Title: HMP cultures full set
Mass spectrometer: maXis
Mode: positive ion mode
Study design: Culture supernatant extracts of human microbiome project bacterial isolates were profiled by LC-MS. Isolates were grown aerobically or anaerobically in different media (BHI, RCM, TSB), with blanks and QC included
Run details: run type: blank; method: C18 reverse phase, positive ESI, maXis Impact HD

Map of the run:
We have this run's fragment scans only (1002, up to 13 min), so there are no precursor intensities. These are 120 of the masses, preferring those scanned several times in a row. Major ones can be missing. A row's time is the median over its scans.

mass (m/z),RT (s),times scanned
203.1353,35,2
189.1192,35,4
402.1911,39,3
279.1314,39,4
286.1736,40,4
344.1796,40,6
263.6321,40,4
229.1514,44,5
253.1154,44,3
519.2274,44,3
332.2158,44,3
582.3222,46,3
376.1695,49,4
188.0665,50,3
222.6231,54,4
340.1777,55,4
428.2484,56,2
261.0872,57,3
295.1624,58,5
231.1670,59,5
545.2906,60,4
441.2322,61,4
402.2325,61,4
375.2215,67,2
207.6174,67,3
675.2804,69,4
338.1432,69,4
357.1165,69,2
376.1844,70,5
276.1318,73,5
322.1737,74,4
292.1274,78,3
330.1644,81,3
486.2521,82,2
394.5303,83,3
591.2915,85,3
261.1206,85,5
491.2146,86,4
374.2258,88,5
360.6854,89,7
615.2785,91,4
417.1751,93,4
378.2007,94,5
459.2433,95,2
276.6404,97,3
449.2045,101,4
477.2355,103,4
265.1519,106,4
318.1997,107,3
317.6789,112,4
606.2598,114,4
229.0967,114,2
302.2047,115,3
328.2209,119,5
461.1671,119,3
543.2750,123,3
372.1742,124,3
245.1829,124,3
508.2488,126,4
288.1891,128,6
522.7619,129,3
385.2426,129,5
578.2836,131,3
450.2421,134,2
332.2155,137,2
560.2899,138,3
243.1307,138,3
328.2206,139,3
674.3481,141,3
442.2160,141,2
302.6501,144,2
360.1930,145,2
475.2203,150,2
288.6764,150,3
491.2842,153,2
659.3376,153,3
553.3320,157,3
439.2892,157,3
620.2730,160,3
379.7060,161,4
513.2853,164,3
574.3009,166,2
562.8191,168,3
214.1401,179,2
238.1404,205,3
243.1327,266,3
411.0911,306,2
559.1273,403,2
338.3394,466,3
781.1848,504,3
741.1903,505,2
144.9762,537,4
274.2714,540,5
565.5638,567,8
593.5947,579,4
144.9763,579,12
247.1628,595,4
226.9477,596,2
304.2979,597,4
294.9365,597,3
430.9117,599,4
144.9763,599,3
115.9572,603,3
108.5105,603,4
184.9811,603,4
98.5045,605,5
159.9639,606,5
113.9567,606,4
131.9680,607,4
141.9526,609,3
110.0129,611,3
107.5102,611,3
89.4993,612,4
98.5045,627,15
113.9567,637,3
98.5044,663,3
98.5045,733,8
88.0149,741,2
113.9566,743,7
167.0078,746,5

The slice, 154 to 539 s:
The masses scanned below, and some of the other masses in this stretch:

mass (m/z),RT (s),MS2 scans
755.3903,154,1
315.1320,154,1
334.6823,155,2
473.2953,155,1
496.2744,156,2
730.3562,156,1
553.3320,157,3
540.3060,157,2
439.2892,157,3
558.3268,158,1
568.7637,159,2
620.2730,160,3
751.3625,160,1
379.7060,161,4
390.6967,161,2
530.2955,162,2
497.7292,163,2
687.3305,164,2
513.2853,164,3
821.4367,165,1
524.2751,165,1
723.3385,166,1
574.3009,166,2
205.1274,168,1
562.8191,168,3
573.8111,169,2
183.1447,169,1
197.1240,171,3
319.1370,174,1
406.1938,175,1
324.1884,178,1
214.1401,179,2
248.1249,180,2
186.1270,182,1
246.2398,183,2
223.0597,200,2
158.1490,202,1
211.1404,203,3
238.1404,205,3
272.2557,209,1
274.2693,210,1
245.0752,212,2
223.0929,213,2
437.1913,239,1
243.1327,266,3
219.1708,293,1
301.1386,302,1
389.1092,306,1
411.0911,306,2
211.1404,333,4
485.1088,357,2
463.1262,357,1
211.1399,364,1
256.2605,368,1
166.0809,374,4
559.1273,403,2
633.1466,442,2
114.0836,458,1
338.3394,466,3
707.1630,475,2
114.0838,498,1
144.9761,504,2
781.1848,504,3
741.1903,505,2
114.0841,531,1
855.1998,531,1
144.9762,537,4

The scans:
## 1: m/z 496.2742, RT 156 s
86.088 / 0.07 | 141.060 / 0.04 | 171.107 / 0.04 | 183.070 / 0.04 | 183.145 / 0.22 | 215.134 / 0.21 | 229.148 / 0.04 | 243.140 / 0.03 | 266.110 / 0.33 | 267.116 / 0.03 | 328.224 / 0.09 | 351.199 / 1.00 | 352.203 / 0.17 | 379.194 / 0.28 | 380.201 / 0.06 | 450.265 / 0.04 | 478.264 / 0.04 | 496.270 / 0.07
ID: Ion C23H38N5O7+, likely [M+H]+ of C23H37N5O7; structure open. Confidence 0.91. Likely class: Polypeptides.
Fragment ions: m/z 496.270 C23H38N5O7+ precursor; m/z 379.194 C18H27N4O5+
Structure candidates for C23H37N5O7 [M+H]+, most likely first: CCC(C)C(NC(=O)C1CCCN1C(=O)CNC(=O)C1CCC(=O)N1)C(=O)NC(C(=O)O)C(C)C (in silico) 15%; CC(C)CC(NC(=O)C1CCCN1C(=O)CNC(=O)C1CCC(=O)N1)C(=O)NC(C(=O)O)C(C)C (in silico) 4%; something else 81%

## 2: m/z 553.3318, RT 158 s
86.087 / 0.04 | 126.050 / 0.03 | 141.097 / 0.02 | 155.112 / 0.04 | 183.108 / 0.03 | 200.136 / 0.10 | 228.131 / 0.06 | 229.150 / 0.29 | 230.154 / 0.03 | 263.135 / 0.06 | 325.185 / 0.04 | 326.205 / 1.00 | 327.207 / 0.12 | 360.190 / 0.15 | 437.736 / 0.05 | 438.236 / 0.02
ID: [M+H]+ of C26H44N6O7; a weak lead is CCC(C)C(NC(=O)C(N)CC(N)=O)C(=O)N1CCCC1C(=O)N1CCCC1C(=O)NC(CC(C)C)C(=O)O or something close to it. Confidence 0.52.
Fragment ions: m/z 360.190 C19H26N3O4+; m/z 325.185 C15H25N4O4+; m/z 263.135 C9H19N4O5+; m/z 228.131 C5H18N5O5+
Structure candidates for C26H44N6O7 [M+H]+, most likely first: CCC(C)C(NC(=O)C(N)CC(N)=O)C(=O)N1CCCC1C(=O)N1CCCC1C(=O)NC(CC(C)C)C(=O)O 36%; CCC(C)C(NC(=O)C1CCCN1C(=O)C1CCCN1C(=O)C(NC(=O)C(N)CC(N)=O)C(C)CC)C(=O)O (in silico) 5%; CC(C)CC(NC(=O)C1CCCN1C(=O)C1CCCN1C(=O)C(NC(=O)C(N)CCC(N)=O)C(C)C)C(=O)O (in silico) 3%; something else 56%

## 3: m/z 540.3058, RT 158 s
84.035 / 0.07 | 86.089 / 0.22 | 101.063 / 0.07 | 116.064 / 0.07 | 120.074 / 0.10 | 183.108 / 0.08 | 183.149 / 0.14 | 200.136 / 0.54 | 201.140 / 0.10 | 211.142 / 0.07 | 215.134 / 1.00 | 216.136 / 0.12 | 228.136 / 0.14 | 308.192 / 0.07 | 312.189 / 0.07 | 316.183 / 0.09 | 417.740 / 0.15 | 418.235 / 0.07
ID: Unknown.

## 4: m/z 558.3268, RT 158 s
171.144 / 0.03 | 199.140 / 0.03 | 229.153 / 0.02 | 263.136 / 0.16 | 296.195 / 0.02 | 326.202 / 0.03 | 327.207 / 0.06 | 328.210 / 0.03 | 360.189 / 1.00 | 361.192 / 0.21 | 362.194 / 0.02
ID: Likely CC(C)C(N)C(=O)NC(C(=O)N1CCCC1C(=O)N1CCCC1C(=O)NC(Cc1ccccc1)C(=O)O)C(C)C or a close isomer (C29H43N5O6, [M+H]+). Confidence 0.76.
Fragment ions: m/z 327.207 C20H27N2O2+

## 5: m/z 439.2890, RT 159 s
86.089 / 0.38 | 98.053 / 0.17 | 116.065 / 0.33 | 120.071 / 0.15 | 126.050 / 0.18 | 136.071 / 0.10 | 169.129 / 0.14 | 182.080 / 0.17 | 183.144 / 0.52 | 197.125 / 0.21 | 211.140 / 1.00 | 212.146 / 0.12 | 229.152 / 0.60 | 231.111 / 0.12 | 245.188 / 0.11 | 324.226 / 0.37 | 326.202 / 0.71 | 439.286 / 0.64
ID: Best ion formula, uncertain: C22H39N4O5+. This scan alone may not settle the call.

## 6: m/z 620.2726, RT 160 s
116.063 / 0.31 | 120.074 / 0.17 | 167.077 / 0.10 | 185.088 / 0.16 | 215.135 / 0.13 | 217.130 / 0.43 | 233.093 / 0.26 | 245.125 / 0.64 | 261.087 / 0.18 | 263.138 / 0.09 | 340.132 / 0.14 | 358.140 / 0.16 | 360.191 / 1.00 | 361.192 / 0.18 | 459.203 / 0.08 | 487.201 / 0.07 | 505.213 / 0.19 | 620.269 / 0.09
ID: Ion C29H42N5O8S+, likely [M+H]+ of C29H41N5O8S; structure open. Confidence 0.88. Likely class: Polypeptides. This scan alone may not settle the call.
Fragment ions: m/z 620.269 C29H42N5O8S+ precursor; m/z 487.201 C24H31N4O5S+; m/z 263.138 C14H19N2O3+; m/z 245.125 C9H17N4O4+; m/z 233.093 C12H13N2O3+; m/z 217.130 C8H17N4O3+; m/z 116.063 C9H8+•
Structure candidates for C29H41N5O8S [M+H]+, most likely first: CSCCC(NC(=O)C(N)CCC(=O)O)C(=O)N1CCCC1C(=O)NC(Cc1ccccc1)C(=O)N1CCCC1C(=O)O (in silico) 19%; something else 81%

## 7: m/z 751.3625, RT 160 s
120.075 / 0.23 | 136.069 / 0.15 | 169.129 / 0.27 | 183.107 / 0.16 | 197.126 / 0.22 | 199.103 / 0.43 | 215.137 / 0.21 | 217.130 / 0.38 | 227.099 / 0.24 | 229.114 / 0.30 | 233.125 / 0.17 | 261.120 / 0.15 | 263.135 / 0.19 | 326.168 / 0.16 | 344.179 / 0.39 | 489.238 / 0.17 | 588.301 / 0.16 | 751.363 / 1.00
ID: Best ion formula, uncertain: C38H51N6O10+. This scan alone may not settle the call. Confidence 0.71.
Fragment ions: m/z 751.363 C38H51N6O10+ precursor; m/z 489.238 C29H33N2O5+; m/z 344.179 C15H26N3O6+; m/z 263.135 C9H19N4O5+; m/z 261.120 C9H17N4O5+; m/z 233.125 C8H17N4O4+; m/z 229.114 C5H17N4O6+; m/z 227.099 C5H15N4O6+; m/z 217.130 C8H17N4O3+; m/z 215.137 C10H19N2O3+; m/z 199.103 C4H15N4O5+; m/z 183.107 C4H15N4O4+
Structure candidates for C38H50N6O10 [M+H]+, most likely first: CC(C)C(NC(=O)C(N)Cc1ccc(O)cc1)C(=O)N1CCCC1C(=O)NC(CCC(=O)O)C(=O)N1CCCC1C(=O)NC(Cc1ccccc1)C(=O)O 10%; CC(C)C(NC(=O)C1CCCN1C(=O)C(N)Cc1ccc(O)cc1)C(=O)NC(CCC(=O)O)C(=O)N1CCCC1C(=O)NC(Cc1ccccc1)C(=O)O 9%; something else 81%

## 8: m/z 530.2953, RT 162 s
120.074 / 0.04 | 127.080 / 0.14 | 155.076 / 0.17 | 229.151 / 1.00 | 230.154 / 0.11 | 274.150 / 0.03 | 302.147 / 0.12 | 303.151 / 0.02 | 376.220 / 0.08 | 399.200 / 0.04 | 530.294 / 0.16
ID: Ion C27H40N5O6+, likely [M+H]+ of C27H39N5O6; structure open. Confidence 0.99.
Structure candidates for C27H39N5O6 [M+H]+, most likely first: CCC(C)C(NC(=O)C1CCCN1C(=O)C(Cc1ccccc1)NC(=O)C1CCCN1C(=O)CN)C(=O)O 45%; CC(C)CC(NC(=O)C1CCCN1C(=O)C(Cc1ccccc1)NC(=O)C1CCCN1C(=O)CN)C(=O)O 14%; something else 41%

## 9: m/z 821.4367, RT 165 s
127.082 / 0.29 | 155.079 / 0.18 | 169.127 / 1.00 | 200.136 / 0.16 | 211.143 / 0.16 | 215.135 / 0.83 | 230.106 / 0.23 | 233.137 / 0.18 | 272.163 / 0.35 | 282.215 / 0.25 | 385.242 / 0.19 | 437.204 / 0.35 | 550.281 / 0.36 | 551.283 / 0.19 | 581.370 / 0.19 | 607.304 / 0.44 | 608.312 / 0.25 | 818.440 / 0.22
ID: Ion C38H61N8O12+, likely [M+H]+ of C38H60N8O12; structure open. This scan alone may not settle the call. Confidence 0.80.
Fragment ions: m/z 211.143 C11H19N2O2+
Structure candidates for C38H60N8O12 [M+H]+, most likely first: CC(C)CC(NC(=O)C(NC(=O)C1CCCN1C(=O)C(CCC(=O)O)NC(=O)C1CCC(=O)N1)C(C)C)C(=O)NCC(=O)N1CCCC1C(=O)NC(C(=O)O)C(C)C (in silico) 14%; something else 86%

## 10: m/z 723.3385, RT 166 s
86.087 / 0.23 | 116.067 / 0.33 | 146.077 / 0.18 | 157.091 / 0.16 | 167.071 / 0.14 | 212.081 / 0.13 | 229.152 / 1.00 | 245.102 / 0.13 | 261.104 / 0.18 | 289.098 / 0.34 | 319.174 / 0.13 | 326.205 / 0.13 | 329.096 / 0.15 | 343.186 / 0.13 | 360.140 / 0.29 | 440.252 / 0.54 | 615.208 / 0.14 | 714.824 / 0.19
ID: Ion C37H46F3N8O2S+; neutral C37H45F3N8O2S, RDBE 18; structure open.
Fragment ions: m/z 212.081 C12H10N3O+; m/z 146.077 C7H10F2N+

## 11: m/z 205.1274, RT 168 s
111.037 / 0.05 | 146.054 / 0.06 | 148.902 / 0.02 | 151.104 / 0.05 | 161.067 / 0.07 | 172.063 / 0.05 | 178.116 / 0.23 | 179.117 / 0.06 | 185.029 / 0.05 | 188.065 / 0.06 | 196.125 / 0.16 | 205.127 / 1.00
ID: Losses from the precursor: HCN to 178.116, C3H9N to 146.054.

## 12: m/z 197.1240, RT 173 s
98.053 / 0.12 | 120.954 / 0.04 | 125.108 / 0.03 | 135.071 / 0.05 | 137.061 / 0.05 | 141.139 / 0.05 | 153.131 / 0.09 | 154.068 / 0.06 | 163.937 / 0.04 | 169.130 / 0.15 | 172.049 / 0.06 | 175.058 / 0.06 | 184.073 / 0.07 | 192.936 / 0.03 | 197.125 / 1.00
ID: Losses from the precursor: CO to 169.130.

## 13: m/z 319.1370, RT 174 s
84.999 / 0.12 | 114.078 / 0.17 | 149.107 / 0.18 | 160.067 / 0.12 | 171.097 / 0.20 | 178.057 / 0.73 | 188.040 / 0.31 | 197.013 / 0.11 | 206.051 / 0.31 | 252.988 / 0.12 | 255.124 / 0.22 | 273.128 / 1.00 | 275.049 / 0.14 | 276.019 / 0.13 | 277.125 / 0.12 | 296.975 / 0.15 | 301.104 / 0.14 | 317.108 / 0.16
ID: Losses from the precursor: C2H2O to 277.125.

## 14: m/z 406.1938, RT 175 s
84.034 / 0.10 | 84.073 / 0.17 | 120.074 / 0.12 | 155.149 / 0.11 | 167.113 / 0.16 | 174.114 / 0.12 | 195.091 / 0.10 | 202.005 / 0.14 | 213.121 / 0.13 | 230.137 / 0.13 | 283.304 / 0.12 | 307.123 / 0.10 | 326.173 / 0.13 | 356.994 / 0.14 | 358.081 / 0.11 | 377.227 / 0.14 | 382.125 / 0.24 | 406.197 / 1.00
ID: The ion is C18H29N3NaO6+. This ion alone may not settle the call.

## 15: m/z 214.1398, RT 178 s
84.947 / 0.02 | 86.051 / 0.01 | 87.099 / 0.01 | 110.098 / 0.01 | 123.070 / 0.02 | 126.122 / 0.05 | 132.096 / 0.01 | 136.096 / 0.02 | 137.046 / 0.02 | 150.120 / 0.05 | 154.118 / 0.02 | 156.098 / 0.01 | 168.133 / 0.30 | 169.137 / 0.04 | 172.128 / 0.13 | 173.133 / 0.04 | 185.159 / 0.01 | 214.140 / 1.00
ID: Losses from the precursor: CH2O2 to 168.133. Fragments with one fitting formula: 136.096 C5H14NO3+.

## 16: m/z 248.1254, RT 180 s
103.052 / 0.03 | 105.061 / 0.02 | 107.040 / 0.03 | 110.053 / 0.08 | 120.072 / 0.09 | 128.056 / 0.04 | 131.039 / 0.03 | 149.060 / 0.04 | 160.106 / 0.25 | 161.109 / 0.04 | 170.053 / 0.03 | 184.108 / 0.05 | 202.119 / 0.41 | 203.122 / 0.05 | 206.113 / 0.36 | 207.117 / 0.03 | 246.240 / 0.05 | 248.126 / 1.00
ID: Best ion formula, uncertain: C12H19NNaO3+. This scan alone may not settle the call.

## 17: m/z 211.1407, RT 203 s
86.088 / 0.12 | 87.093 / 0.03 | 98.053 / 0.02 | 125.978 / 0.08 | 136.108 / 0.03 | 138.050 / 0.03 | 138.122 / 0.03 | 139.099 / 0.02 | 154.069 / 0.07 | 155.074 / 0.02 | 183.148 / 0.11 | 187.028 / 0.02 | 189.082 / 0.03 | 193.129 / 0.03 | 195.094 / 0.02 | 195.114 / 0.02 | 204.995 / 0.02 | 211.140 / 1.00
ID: Losses from the precursor: H2O to 193.129, C2H5NO2 to 136.108.

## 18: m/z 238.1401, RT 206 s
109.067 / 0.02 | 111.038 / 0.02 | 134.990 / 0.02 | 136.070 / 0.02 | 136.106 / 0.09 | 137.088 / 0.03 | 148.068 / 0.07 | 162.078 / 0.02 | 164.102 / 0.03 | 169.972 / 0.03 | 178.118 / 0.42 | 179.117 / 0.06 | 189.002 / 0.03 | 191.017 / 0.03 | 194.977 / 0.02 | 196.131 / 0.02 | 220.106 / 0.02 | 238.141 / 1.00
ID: Best ion formula, uncertain: C11H21NNaO3+. This scan alone may not settle the call.

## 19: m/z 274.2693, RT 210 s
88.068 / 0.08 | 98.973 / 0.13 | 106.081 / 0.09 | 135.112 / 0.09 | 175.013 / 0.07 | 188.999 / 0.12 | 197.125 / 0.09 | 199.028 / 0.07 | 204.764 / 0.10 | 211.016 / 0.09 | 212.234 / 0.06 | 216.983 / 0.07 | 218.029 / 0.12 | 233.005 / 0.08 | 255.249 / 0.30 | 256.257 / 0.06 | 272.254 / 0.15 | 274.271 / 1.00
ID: Losses from the precursor: H2O to 256.257.

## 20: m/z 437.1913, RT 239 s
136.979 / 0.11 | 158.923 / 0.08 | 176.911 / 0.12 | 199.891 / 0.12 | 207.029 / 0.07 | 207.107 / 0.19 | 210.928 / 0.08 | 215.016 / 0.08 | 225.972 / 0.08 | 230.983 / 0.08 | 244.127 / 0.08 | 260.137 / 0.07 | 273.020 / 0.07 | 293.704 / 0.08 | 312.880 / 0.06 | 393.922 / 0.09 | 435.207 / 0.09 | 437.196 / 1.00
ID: Best ion formula, uncertain: C24H30NaO6+. This ion alone may not settle the call.

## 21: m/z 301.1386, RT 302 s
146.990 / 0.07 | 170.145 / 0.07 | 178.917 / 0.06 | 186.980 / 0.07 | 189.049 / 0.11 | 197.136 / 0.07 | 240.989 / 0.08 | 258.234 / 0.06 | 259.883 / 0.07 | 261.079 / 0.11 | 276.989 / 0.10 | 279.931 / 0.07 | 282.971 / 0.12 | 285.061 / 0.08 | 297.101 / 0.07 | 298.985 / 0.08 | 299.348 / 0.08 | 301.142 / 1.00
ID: Best ion formula, uncertain: C16H22NaO4+. This scan alone may not settle the call.

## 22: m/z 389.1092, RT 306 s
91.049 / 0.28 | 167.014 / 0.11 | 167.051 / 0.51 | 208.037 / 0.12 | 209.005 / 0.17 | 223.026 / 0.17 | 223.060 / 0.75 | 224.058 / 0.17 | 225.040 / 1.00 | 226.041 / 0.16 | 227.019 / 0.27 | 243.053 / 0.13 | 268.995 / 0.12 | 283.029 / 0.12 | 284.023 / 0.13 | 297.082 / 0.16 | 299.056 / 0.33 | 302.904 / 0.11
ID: Best ion formula, uncertain: C18H17F3N2NaO3+. Confidence 0.69.
Fragment ions: m/z 299.056 C17H8F3NO+•; m/z 284.023 C14H7F2NaO3+•; m/z 227.019 C10H4F3NO2+•; m/z 223.026 C11H5FN2NaO+; m/z 167.014 C8H4FO3+

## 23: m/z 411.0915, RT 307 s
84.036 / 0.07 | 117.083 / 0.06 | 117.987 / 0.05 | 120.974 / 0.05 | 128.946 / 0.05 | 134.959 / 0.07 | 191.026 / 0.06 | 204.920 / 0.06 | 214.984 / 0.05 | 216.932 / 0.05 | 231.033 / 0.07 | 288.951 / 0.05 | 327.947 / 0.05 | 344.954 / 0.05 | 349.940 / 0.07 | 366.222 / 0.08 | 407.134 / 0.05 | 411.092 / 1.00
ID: Best ion formula, uncertain: C20H15F3N2NaO3+. This ion alone may not settle the call.

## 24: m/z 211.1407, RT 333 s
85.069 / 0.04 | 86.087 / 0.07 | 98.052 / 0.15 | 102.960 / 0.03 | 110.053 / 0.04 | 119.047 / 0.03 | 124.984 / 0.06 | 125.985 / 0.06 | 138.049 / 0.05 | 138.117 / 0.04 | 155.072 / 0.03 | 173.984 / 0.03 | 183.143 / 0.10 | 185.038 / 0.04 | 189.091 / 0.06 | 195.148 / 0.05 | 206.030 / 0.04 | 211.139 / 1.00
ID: No annotation.

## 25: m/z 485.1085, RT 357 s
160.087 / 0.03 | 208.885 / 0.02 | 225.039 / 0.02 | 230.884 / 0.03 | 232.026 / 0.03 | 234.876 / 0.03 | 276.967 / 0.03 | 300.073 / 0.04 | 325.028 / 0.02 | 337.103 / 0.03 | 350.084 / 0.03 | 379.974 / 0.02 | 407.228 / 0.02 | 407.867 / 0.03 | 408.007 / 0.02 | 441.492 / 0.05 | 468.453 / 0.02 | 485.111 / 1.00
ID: Best ion formula, uncertain: C23H21F3N2NaO3S+. This ion alone may not settle the call.

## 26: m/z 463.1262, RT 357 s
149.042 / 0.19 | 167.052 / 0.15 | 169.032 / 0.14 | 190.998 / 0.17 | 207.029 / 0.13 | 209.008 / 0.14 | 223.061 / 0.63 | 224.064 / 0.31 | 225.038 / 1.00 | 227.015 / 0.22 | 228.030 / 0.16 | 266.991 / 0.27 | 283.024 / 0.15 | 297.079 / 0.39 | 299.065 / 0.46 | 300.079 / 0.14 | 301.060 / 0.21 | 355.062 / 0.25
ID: Best ion formula, uncertain: C23H22F3N2O3S+. This scan alone may not settle the call. Confidence 0.82.
Fragment ions: m/z 355.062 C17H14F3O3S+; m/z 300.079 C20H11FNO+; m/z 283.024 C13H9F2O3S+; m/z 209.008 C7H7F2O3S+; m/z 190.998 C4H6F3O3S+

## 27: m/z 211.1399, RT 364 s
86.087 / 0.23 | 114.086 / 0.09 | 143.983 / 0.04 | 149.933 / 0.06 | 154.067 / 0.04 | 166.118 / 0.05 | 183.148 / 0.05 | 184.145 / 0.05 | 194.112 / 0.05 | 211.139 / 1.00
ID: Losses from the precursor: NH3 to 194.112, CH3NO to 166.118.

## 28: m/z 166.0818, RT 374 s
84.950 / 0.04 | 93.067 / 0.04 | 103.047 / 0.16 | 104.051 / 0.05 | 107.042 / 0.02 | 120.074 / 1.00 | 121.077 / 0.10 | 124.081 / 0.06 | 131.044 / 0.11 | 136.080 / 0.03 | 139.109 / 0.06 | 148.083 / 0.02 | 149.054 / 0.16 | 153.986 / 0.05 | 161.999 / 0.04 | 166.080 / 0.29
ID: Losses from the precursor: NH3 to 149.054, H2O + NH3 to 131.044.

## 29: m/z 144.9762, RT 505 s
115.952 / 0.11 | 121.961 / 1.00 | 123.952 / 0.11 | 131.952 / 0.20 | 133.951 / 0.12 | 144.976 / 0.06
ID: Reads as inorganic or metal-containing ion. Confidence 0.80.

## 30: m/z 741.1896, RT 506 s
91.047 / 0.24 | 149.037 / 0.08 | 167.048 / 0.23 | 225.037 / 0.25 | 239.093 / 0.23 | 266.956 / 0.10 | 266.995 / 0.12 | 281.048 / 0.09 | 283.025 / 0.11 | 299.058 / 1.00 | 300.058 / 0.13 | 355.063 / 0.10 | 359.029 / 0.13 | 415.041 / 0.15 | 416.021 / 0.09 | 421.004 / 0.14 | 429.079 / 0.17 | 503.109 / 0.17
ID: Reads as siloxane background ion. This scan alone may not settle the call. Confidence 0.93.

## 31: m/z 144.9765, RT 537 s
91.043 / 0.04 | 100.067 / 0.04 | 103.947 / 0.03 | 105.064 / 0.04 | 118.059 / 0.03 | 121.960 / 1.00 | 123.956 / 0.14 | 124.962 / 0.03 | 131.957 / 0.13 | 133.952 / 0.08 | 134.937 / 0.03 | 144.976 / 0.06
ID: Reads as inorganic or metal-containing ion. Confidence 0.80.

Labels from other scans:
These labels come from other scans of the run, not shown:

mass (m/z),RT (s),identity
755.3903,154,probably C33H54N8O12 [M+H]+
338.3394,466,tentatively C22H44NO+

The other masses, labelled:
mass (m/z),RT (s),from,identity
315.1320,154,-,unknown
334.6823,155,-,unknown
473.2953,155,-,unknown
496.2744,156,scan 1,probably C23H37N5O7 [M+H]+
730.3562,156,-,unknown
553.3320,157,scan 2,"tentatively CCC(C)C(NC(=O)C(N)CC(N)=O)C(=O)N1CCCC1C(=O)N1CCCC1C(=O)NC(CC(C)C)C(=O)O or an isomer, C26H44N6O7 [M+H]+"
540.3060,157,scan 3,unknown
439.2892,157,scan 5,tentatively C22H39N4O5+
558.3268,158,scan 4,"likely CC(C)C(N)C(=O)NC(C(=O)N1CCCC1C(=O)N1CCCC1C(=O)NC(Cc1ccccc1)C(=O)O)C(C)C or an isomer, C29H43N5O6 [M+H]+"
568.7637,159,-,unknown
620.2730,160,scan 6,probably C29H41N5O8S [M+H]+
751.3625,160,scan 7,tentatively C38H51N6O10+
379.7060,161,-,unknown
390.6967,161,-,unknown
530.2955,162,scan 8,probably C27H39N5O6 [M+H]+
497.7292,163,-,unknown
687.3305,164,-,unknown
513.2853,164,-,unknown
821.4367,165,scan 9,probably C38H60N8O12 [M+H]+
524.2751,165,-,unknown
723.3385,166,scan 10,C37H46F3N8O2S+
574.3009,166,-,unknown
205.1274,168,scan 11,unknown
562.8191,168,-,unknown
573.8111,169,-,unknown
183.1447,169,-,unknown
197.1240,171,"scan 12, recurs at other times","unknown (perhaps background, or a peak's tail)"
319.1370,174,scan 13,unknown
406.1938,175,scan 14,probably C18H29N3NaO6+
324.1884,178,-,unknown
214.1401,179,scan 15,unknown
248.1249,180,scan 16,tentatively C12H19NNaO3+
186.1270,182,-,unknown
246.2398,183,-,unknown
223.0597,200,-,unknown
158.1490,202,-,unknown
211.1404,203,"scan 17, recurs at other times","unknown (perhaps background, or a peak's tail)"
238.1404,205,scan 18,tentatively C11H21NNaO3+
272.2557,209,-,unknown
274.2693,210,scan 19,unknown
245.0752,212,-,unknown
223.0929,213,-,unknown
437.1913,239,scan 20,tentatively C24H30NaO6+
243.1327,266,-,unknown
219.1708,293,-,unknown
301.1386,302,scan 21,tentatively C16H22NaO4+
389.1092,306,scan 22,tentatively C18H17F3N2NaO3+
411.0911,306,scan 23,tentatively C20H15F3N2NaO3+
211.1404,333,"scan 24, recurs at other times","unknown (perhaps background, or a peak's tail)"
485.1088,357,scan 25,tentatively C23H21F3N2NaO3S+
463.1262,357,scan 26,tentatively C23H22F3N2O3S+
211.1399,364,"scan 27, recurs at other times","unknown (perhaps background, or a peak's tail)"
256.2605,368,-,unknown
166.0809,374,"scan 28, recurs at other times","unknown (perhaps background, or a peak's tail)"
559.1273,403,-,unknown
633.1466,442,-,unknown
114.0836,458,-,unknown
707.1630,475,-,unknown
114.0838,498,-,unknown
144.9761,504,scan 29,probably an inorganic or metal-containing ion
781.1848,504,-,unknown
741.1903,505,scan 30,probably a siloxane background ion
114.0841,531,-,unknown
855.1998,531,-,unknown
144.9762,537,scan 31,probably an inorganic or metal-containing ion